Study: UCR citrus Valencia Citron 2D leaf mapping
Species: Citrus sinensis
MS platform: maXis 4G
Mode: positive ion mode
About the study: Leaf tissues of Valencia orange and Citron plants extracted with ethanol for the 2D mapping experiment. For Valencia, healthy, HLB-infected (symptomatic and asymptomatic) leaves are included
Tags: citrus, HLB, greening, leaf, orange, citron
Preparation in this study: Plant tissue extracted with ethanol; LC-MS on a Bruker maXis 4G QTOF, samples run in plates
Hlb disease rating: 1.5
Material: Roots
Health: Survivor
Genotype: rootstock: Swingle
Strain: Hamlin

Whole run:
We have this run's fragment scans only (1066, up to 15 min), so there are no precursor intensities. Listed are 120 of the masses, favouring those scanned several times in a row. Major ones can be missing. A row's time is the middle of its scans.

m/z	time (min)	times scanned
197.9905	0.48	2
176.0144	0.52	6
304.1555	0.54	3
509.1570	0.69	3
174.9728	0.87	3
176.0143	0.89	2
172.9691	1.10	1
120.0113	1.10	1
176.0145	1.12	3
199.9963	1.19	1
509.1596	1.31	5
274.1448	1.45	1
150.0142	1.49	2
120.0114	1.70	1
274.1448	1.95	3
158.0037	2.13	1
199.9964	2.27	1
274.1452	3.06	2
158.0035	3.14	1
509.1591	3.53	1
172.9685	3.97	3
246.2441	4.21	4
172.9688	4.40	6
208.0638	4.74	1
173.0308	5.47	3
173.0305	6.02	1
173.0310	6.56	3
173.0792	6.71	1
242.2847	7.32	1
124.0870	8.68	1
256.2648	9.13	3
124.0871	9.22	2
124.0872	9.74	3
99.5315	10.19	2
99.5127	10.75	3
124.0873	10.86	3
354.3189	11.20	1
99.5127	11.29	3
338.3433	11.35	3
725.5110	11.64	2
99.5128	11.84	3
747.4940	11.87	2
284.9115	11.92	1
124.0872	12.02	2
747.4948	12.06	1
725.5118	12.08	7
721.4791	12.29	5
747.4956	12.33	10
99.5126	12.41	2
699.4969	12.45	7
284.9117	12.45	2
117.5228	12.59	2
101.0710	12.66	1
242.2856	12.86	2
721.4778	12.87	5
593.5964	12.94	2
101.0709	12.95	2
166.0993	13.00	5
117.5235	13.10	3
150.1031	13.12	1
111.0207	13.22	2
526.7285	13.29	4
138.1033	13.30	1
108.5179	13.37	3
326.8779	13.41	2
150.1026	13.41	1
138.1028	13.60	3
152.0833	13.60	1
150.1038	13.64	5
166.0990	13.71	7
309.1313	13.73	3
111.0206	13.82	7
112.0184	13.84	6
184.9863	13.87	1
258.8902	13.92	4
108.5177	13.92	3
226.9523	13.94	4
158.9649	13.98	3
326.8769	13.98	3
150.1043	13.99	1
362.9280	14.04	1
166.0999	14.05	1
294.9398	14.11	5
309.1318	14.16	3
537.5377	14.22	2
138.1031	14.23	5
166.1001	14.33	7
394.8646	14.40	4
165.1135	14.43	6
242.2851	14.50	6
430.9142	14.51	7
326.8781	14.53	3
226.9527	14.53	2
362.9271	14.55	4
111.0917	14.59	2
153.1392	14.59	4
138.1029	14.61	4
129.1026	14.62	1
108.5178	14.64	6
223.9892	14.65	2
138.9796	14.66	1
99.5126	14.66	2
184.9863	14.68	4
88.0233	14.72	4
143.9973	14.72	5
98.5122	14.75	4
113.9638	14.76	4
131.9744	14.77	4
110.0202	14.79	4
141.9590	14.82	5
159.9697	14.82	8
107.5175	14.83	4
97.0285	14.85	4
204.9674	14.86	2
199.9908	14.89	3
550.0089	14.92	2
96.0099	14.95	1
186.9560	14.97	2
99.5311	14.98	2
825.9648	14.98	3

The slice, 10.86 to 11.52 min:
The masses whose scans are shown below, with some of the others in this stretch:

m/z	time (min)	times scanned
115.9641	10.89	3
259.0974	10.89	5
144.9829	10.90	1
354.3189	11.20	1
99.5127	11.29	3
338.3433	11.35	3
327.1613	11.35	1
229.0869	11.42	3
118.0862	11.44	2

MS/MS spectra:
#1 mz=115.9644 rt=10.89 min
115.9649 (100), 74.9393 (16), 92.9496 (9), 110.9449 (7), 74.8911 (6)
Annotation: Reads as inorganic or metal-containing ion. A better scan would help confirm this. Estimated probability 0.78.

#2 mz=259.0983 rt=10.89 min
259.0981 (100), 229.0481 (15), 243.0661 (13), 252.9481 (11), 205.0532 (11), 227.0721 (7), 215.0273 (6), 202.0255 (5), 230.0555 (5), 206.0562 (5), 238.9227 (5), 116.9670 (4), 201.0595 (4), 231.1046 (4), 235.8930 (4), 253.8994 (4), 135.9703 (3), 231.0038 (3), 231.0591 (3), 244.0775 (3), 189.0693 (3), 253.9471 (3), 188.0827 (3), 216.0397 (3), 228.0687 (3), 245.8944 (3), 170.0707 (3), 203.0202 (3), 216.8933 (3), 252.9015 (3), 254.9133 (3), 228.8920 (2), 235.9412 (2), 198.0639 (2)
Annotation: The ion is C15H15O4+. A better scan would help confirm this.

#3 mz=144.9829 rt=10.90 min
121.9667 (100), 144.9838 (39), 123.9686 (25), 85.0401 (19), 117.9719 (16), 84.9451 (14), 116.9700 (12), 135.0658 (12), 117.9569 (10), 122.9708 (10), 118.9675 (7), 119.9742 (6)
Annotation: Reads as inorganic or metal-containing ion. Estimated probability 0.80.

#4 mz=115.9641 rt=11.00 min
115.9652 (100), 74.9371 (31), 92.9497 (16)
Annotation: Reads as inorganic or metal-containing ion. A better scan would help confirm this. Estimated probability 0.76.

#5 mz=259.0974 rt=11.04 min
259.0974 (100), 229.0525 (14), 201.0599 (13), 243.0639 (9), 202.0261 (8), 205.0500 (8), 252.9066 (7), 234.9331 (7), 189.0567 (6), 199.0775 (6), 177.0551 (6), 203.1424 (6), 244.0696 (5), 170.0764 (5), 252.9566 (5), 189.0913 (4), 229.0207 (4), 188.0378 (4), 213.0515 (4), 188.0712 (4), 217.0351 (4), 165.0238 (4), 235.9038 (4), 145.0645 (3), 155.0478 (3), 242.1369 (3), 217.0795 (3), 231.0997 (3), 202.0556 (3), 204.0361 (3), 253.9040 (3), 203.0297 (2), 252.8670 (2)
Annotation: Ion formula probably C15H15O4+.

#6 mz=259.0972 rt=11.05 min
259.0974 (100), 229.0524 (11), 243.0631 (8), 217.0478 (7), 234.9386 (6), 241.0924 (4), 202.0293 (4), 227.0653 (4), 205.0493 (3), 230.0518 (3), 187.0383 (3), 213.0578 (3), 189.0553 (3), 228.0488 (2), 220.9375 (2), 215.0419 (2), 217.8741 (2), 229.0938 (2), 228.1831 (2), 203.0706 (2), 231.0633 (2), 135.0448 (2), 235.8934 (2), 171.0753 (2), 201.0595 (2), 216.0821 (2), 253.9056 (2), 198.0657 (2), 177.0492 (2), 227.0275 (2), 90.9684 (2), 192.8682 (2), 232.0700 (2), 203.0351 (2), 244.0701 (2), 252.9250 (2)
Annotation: The ion is C15H15O4+.

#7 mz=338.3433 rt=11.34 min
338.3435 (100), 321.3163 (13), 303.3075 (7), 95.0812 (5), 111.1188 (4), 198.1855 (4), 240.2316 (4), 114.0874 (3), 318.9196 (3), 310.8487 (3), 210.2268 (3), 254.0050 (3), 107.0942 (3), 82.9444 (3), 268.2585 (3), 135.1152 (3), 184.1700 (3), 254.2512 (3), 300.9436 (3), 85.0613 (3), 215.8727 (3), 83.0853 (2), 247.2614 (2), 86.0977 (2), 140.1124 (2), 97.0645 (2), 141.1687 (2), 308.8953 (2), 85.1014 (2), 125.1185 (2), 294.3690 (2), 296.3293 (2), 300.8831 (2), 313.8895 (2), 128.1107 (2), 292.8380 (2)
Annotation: Ion formula probably C22H44NO+.

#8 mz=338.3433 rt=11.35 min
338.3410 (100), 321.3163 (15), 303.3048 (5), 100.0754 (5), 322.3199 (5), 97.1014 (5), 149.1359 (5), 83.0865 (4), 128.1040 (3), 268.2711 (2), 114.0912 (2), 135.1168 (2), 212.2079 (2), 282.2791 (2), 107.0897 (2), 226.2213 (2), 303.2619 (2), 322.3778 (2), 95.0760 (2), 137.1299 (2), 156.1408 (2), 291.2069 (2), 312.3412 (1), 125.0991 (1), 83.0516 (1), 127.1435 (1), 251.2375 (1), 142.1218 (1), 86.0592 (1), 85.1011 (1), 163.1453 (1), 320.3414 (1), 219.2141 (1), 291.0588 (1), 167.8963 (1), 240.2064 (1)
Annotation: Probably FA 22:1 amide, C22H43NO, as [M+H]+. Estimated probability 0.90.
Peak formulas, by exact mass:
  83.0865 C6H11+
  85.1011 C6H13+
  86.0592 C4H8NO+
  97.1014 C7H13+
  100.0754 C5H10NO+
  114.0912 C6H12NO+
  135.1168 C10H15+
  142.1218 C8H16NO+ loss of C14H28
  251.2375 C17H31O+ loss of C5H13N
  282.2791 C18H36NO+ loss of C4H8
  303.3048 C22H39+ loss of H2O + NH3
  321.3163 C22H41O+ loss of NH3
  338.3410 C22H44NO+ precursor

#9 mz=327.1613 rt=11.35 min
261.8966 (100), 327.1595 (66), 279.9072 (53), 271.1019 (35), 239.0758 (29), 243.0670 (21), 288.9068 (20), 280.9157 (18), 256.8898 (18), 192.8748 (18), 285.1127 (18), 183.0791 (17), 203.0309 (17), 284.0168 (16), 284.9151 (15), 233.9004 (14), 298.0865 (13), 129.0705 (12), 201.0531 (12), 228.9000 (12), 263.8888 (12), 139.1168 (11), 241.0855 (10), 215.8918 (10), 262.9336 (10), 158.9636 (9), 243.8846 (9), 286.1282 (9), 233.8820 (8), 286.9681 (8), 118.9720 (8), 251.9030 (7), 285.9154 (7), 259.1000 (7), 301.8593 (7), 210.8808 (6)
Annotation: Ion formula probably C20H23O4+. A better scan would help confirm this. Some main peaks are unassigned, so the spectrum may be mixed.

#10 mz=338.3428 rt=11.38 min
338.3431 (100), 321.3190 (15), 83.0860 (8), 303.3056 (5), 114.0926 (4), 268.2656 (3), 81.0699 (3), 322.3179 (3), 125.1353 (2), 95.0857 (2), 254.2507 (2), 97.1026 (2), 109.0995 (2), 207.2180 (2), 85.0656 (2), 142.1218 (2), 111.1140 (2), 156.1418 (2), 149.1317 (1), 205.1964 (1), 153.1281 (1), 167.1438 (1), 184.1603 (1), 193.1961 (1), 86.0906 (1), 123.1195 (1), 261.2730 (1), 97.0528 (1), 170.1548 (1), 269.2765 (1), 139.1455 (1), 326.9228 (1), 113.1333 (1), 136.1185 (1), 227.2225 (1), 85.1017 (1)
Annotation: Ion formula probably C22H44NO+.

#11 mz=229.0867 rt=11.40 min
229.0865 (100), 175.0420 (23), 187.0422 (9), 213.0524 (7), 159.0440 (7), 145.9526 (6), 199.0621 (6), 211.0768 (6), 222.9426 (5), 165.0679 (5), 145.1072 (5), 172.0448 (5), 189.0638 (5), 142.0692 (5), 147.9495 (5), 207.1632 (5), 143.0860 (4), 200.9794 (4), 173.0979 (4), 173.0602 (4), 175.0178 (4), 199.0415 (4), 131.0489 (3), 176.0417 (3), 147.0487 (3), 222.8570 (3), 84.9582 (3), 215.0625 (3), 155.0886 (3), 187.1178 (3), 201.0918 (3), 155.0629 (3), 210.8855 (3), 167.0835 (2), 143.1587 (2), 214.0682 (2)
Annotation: Ion formula probably C14H13O3+.

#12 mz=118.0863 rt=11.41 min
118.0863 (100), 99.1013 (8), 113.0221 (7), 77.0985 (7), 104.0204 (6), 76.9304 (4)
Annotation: Ion formula probably C5H12NO2+.

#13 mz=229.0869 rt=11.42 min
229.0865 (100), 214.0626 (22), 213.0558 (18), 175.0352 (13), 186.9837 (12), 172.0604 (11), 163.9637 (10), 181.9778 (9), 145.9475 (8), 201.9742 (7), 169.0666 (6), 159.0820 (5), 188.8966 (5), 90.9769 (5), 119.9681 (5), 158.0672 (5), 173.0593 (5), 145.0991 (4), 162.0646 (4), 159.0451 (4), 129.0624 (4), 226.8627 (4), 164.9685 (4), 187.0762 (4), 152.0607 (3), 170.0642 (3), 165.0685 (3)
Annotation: Ion formula probably C14H13O3+.

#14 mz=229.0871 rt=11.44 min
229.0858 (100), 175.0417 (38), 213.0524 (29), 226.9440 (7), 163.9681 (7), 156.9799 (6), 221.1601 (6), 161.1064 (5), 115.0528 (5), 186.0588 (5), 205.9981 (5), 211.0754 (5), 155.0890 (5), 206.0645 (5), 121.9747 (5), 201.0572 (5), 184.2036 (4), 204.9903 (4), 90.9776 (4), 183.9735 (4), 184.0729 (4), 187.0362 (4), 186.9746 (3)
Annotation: The ion is C14H13O3+. A better scan would help confirm this.

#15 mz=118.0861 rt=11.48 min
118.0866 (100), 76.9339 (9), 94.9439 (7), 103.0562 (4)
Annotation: Ion formula probably C5H12NO2+. A better scan would help confirm this.

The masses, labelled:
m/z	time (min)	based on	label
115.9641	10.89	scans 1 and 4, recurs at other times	probably an inorganic or metal-containing ion (perhaps background, or a peak's tail)
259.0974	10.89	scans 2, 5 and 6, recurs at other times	probably C15H15O4+ (perhaps background, or a peak's tail)
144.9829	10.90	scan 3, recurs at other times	probably an inorganic or metal-containing ion (perhaps background, or a peak's tail)
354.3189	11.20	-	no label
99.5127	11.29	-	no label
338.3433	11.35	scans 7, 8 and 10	likely FA 22:1 amide, C22H43NO [M+H]+, usually a lab contaminant
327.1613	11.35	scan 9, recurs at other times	tentatively C20H23O4+ (the spectrum may be mixed) (perhaps background, or a peak's tail)
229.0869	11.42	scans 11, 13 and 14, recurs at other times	tentatively C14H13O3+ (perhaps background, or a peak's tail)
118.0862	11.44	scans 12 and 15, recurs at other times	tentatively C5H12NO2+ (perhaps background, or a peak's tail)